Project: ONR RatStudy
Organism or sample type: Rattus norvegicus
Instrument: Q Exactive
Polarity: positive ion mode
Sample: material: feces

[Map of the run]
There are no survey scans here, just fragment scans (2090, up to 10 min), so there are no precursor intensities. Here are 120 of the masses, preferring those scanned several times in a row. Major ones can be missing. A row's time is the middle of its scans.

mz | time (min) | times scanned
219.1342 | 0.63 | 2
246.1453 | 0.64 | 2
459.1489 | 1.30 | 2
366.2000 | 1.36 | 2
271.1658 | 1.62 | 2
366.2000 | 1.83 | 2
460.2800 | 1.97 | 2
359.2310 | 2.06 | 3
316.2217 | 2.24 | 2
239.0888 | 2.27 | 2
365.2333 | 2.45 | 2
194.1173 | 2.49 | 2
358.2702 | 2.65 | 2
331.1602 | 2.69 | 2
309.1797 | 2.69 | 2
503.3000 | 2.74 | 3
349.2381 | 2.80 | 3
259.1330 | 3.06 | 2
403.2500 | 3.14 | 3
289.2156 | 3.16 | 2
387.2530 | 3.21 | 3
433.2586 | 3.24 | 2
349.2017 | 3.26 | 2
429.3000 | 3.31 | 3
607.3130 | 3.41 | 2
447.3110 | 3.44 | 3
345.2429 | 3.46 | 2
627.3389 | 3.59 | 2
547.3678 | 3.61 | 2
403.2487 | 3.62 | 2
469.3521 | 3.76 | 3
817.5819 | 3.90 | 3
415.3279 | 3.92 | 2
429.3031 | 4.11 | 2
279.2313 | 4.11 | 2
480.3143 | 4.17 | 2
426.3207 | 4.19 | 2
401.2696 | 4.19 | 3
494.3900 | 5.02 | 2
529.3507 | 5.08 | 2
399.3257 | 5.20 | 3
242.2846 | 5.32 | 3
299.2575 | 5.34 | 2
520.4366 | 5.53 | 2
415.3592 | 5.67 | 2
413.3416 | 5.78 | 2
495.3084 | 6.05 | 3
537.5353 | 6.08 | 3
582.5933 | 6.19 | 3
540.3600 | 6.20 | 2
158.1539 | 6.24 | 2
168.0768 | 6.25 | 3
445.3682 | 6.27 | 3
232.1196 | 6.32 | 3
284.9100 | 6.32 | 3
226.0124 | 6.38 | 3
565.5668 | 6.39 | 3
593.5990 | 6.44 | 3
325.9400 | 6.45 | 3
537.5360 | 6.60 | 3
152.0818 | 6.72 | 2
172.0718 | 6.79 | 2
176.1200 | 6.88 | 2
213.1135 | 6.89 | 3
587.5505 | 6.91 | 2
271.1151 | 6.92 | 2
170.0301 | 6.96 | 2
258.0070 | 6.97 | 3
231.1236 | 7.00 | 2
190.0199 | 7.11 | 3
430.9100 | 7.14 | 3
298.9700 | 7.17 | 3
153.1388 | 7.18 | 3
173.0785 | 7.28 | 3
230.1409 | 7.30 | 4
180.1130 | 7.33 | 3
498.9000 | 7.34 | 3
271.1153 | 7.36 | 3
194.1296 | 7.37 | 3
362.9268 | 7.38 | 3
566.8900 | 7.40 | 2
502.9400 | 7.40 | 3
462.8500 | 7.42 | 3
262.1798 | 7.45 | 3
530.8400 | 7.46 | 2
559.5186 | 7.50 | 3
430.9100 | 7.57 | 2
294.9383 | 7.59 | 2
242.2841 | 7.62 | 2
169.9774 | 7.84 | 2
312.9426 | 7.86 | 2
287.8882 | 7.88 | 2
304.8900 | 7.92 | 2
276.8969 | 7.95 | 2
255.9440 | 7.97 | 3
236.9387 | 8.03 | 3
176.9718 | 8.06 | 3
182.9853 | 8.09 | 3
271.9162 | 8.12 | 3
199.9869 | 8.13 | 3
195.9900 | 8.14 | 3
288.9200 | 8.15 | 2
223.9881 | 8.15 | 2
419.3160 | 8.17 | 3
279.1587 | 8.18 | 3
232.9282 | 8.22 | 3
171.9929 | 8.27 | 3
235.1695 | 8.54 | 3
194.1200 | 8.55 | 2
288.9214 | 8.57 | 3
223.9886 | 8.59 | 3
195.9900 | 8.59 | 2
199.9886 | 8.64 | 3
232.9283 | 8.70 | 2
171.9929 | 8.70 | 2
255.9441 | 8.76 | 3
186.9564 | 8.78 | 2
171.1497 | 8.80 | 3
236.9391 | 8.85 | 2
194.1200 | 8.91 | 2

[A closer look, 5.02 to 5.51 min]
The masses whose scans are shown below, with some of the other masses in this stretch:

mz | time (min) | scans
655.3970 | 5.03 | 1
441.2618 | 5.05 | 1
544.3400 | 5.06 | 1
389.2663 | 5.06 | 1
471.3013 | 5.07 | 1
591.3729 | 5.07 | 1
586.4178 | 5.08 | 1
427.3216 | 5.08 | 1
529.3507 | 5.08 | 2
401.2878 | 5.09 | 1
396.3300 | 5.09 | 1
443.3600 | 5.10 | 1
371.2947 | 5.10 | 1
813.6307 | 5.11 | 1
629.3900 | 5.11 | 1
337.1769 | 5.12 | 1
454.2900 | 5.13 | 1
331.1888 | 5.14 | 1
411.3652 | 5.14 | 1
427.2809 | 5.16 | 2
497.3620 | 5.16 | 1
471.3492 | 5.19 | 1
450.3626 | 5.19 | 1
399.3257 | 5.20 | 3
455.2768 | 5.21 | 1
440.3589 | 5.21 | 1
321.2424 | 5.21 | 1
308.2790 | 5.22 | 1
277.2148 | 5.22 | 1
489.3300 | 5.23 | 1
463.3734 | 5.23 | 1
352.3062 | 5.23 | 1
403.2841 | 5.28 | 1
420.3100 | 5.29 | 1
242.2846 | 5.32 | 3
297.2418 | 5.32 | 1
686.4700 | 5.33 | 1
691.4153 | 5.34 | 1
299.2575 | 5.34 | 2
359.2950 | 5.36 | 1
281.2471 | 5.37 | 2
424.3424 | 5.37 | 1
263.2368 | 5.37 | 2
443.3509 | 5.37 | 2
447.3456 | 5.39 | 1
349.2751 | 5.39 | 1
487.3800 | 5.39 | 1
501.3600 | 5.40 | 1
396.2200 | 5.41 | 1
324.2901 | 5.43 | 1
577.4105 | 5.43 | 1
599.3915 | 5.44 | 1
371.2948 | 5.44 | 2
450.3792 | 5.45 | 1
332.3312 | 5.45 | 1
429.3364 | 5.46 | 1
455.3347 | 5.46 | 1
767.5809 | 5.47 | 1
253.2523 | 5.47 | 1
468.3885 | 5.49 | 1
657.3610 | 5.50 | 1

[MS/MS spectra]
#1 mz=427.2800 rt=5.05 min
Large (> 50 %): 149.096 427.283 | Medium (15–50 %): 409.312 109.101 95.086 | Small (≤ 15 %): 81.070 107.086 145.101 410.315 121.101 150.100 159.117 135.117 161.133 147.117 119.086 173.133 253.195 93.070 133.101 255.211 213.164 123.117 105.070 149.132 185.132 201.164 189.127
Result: Assigned product ions: 149.096 C10H13O+, 109.101 C8H13+, 95.086 C7H11+, 81.070 C6H9+. C25H40NaO4+; most likely C25H40O4 as [M+Na]+. No structure assigned.

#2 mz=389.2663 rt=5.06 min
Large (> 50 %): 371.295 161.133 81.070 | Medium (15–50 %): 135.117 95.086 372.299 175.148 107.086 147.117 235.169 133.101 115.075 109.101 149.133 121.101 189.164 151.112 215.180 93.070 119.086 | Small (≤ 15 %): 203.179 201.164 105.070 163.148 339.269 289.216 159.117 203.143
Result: Ion formula C24H37O4+; adduct and structure open. A better scan would help confirm this.

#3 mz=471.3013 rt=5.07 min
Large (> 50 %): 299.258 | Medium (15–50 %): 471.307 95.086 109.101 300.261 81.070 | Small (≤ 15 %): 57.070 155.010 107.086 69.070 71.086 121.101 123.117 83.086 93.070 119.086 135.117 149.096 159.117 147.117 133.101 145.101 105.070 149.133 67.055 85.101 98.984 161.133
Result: Low-mass fragments fit 109.101 C8H13+, 107.086 C8H11+, 95.086 C7H11+, 81.070 C6H9+, 57.070 C4H9+.

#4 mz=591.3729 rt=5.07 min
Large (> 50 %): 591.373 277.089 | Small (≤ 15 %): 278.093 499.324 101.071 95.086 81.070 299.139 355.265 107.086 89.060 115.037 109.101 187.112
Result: C28H56NaO11+; most likely C28H56O11 as [M+Na]+. No structure assigned. Another ion of the same compound would help confirm this.

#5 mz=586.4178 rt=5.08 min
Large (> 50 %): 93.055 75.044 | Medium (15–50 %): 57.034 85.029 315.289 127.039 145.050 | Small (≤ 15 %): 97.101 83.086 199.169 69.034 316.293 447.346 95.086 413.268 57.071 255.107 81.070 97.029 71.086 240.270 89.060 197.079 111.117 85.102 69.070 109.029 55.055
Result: Elutes with scan 4, and together they fit one molecule, C28H56O11, as [M+Na]+ there and [M+NH4]+ here. That would make the ion C28H60NO11+.

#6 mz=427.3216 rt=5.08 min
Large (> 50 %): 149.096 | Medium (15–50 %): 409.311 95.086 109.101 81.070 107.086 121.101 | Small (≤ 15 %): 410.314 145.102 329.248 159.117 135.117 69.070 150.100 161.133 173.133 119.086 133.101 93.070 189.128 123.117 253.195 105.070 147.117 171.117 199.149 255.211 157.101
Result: Peaks explained: 409.311 C28H41O2+, 149.096 C10H13O+. Ion formula C28H43O3+; adduct and structure open.

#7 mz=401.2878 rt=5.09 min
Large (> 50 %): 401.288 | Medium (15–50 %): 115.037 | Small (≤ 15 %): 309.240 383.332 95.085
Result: Assigned product ions: 309.240 C17H34NaO3+, 115.037 C3H8NaO3+. C20H42NaO6+; most likely C20H42O6 as [M+Na]+. No structure assigned.

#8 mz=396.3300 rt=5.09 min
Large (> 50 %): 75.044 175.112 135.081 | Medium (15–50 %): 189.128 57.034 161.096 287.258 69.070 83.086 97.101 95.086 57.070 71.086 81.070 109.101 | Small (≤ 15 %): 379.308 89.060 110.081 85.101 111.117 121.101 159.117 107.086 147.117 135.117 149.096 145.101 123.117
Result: Best ion formula, uncertain: C20H46NO6+. A better scan would help confirm this.
Possible structures for C20H42O6 [M+NH4]+ (probability):
  11% 2-[2-[2-[2-(2-decoxyethoxy)ethoxy]ethoxy]ethoxy]ethanol, CCCCCCCCCCOCCOCCOCCOCCOCCO
  3% CCCCCCC(C)CCOCCOCCOCCOCCOCCO
  86% none of these

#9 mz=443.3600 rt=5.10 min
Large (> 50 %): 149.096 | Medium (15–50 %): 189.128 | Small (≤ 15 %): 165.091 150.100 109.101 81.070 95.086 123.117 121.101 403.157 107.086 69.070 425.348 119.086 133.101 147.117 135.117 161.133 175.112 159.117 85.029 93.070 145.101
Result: Tentative formulas, best first: C23H47N4O4+ 0.79. If right, neutral C23H46N4O4, [M+H]+. Assuming C23H47N4O4+: fragment formulas: 189.128 C13H17O+, 149.096 C10H13O+.

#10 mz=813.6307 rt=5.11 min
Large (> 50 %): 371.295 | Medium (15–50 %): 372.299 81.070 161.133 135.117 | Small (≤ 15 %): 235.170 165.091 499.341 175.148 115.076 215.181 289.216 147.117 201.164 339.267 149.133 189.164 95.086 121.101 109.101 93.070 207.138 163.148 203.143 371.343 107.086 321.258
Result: Low-mass fragments fit 161.133 C12H17+, 147.117 C11H15+, 135.117 C10H15+, 115.076 C6H11O2+, 81.070 C6H9+.

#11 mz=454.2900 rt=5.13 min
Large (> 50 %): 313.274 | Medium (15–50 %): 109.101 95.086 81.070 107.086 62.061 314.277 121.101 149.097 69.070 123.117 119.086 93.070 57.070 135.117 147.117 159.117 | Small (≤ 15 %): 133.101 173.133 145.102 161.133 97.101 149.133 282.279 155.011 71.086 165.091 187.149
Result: Neutral losses: C2H8NO4P (phosphoethanolamine) to 313.274. C21H44NO7P, [M+H]+: LPE 16:0 or an isomer (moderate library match). (lysophosphatidylethanolamine)

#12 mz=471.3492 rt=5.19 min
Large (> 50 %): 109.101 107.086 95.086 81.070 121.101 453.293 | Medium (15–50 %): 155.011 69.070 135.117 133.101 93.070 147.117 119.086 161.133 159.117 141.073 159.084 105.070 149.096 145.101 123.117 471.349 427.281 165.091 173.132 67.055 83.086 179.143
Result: Assigned product ions: 121.101 C9H13+, 109.101 C8H13+, 107.086 C8H11+, 95.086 C7H11+, 81.070 C6H9+, 69.070 C5H9+. Ion formula C30H47O4+; adduct and structure open.
Possible structures for C30H46O4 [M+H]+ (probability):
  19% enoxolone, CC1(C(=O)O)CCC2(C)CCC3(C)C(=CC(=O)C4C5(C)CCC(O)C(C)(C)C5CCC43C)C2C1
  81% none of these

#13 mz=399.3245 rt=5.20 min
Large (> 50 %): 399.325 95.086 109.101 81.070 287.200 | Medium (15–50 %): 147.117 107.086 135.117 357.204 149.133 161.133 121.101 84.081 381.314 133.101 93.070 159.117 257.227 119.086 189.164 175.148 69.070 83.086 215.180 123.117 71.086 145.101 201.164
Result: Peaks explained: 147.117 C11H15+, 135.117 C10H15+, 109.101 C8H13+, 107.086 C8H11+, 95.086 C7H11+, 81.070 C6H9+. Level 4: C22H42N2O4 | [M+H]+.

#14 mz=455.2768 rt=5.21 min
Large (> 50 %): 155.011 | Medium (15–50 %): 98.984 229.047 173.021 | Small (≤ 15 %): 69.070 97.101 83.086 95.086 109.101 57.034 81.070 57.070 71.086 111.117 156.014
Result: Ion formula C21H44O8P+; adduct and structure open. Likely class: Glycerophospholipids.

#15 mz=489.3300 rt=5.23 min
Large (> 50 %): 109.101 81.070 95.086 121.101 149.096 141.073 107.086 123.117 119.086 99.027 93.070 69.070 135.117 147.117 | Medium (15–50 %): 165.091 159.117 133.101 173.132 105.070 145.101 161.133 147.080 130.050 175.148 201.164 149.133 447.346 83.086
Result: Low-mass fragments fit 149.096 C10H13O+, 121.101 C9H13+, 109.101 C8H13+, 95.086 C7H11+, 81.070 C6H9+.

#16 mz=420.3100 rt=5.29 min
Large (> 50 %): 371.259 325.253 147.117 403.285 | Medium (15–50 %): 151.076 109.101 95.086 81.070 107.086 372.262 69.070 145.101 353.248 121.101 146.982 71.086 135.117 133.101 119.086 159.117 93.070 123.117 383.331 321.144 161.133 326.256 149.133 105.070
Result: Assigned ions: 403.285 C25H39O4+, 371.259 C24H35O3+, 325.253 C23H33O+, 151.076 C9H11O2+, 147.117 C11H15+, 109.101 C8H13+. Ion formula C25H42NO4+; adduct and structure open. Likely class: Steroids and steroid derivatives.

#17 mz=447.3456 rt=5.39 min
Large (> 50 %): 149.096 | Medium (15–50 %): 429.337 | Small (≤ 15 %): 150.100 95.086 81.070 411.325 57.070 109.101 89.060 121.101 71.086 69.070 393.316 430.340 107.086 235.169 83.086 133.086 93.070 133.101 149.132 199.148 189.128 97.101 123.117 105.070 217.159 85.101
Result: Fragment formulas: 429.337 C28H45O3+, 149.096 C10H13O+. Ion formula C28H47O4+; adduct and structure open.

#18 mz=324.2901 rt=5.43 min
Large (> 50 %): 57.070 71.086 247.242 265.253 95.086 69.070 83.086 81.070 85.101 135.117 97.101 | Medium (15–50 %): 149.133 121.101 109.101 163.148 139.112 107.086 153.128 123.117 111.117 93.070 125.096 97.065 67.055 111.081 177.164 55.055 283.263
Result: Assigned product ions: 71.086 C5H11+, 57.070 C4H9+. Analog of FA 18:1 amide; mass difference +42.0106, +C2H2O. Likely C20H37NO2, observed as [M+H]+. Suggests an acetyl group added. The formula is firmer than the structure.

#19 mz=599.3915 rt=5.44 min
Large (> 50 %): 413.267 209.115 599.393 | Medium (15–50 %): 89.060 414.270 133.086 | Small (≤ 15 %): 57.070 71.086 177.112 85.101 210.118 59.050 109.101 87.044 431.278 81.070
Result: Peaks explained: 413.267 C24H38NaO4+, 209.115 C10H18NaO3+. C34H56NaO7+; most likely C34H56O7 as [M+Na]+. No structure assigned. Likely class: Steroids and steroid derivatives.

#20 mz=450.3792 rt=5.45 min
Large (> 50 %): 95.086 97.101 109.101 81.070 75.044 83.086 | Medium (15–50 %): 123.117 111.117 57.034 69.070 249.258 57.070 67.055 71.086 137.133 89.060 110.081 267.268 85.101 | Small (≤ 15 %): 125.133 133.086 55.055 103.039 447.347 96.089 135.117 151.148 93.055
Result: Fragment formulas: 109.101 C8H13+, 97.101 C7H13+, 95.086 C7H11+, 81.070 C6H9+. C24H52NO6+; most likely C24H48O6 as [M+NH4]+. No structure assigned. Likely class: Fatty Acyls.

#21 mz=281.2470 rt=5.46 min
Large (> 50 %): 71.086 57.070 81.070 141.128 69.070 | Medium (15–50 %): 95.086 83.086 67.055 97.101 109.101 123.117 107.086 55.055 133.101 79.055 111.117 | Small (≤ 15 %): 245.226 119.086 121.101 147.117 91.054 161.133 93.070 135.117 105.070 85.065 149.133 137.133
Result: Assigned ions: 81.070 C6H9+, 71.086 C5H11+, 57.070 C4H9+. Ion formula C18H33O2+; adduct and structure open. Likely class: Fatty Acyls.

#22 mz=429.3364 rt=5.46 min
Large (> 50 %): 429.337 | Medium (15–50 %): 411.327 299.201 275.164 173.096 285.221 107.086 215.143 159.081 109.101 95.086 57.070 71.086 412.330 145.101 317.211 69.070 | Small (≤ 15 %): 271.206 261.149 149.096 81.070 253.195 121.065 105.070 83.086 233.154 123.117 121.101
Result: Assigned product ions: 411.327 C28H43O2+, 299.201 C20H27O2+, 275.164 C17H23O3+. Ion formula C28H45O3+; adduct and structure open.

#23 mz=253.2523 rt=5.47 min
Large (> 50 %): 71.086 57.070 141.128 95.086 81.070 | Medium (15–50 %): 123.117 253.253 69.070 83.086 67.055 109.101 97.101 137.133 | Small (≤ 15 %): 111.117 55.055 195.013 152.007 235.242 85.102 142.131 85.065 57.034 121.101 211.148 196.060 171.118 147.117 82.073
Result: Assigned ions: 141.128 C9H17O+, 95.086 C7H11+, 71.086 C5H11+, 57.070 C4H9+. Ion formula C17H33O+; adduct and structure open. Likely class: Fatty Acyls.

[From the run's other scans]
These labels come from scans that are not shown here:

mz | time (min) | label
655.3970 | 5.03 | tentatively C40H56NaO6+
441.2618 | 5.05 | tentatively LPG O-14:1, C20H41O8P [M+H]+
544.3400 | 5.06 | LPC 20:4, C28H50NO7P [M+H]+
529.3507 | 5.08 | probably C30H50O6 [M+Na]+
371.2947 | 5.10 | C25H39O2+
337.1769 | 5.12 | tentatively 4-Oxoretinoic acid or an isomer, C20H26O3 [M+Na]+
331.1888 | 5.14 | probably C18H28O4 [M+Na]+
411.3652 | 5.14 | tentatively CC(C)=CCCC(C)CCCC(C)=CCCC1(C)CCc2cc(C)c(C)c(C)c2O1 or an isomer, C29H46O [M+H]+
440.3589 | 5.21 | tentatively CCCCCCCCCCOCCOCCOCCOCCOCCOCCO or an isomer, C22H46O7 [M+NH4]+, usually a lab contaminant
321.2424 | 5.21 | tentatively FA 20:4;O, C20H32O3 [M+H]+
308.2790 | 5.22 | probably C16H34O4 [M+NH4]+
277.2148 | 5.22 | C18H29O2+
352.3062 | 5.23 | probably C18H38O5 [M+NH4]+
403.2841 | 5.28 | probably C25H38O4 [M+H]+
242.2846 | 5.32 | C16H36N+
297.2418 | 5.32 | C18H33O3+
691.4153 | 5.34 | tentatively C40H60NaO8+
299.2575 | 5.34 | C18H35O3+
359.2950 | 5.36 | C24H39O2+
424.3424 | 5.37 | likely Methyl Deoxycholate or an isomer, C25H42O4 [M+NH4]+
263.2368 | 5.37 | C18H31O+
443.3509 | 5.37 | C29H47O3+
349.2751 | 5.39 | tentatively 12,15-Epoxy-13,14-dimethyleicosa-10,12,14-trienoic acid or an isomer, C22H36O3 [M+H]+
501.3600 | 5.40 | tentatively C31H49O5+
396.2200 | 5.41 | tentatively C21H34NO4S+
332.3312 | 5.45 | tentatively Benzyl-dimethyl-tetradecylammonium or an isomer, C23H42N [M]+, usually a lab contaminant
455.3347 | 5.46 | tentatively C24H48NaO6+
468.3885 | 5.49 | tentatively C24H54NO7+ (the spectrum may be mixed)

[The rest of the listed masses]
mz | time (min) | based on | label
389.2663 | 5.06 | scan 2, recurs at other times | probably C24H37O4+ (perhaps background, or a peak's tail)
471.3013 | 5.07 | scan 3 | unassigned
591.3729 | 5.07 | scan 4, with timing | probably [M+Na]+ of the molecule that gives 586.4178 (C28H56O11)
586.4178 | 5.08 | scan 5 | probably C28H56O11 [M+NH4]+
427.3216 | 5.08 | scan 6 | C28H43O3+
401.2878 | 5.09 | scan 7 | probably C20H42O6 [M+Na]+
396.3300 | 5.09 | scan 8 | tentatively C20H46NO6+
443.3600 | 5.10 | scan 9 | unassigned
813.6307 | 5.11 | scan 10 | unassigned
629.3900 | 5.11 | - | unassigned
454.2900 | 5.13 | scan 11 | tentatively LPE 16:0 or an isomer, C21H44NO7P [M+H]+
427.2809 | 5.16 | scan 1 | probably C25H40O4 [M+Na]+
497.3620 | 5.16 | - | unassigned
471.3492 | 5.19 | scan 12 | C30H47O4+
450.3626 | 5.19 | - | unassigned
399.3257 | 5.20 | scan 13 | probably C22H42N2O4 [M+H]+
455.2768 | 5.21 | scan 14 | C21H44O8P+
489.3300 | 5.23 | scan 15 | unassigned
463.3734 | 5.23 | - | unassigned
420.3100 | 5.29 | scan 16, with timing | probably [M+NH4]+ of the molecule that gives 403.2841 (C25H38O4)
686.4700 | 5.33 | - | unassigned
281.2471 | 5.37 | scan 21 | C18H33O2+
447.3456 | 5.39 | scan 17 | C28H47O4+
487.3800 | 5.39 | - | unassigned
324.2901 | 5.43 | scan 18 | probably C20H37NO2 [M+H]+
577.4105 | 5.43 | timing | probably [M+H]+ of the molecule that gives 599.3915 (C34H56O7)
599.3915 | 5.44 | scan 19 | probably C34H56O7 [M+Na]+
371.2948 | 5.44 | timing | probably [M+H-2H2O]+ of the molecule that gives 424.3424 (likely Methyl Deoxycholate or an isomer)
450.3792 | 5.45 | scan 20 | probably C24H48O6 [M+NH4]+
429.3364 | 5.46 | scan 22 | C28H45O3+
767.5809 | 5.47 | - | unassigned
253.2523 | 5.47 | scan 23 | C17H33O+
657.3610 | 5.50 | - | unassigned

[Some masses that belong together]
- At 5.08 min, 2 masses probably come from one molecule, C28H56O11: 586.4178 [M+NH4]+ and 591.3729 [M+Na]+.
- At 5.28 min, 2 masses probably come from one molecule, C25H38O4: 403.2841 [M+H]+ and 420.3100 [M+NH4]+.
- At 5.37 min, 2 masses probably come from one molecule, likely Methyl Deoxycholate or an isomer (C25H42O4): 424.3424 [M+NH4]+ and 371.2948 [M+H-2H2O]+.
- At 5.44 min, 2 masses probably come from one molecule, C34H56O7: 599.3915 [M+Na]+ and 577.4105 [M+H]+.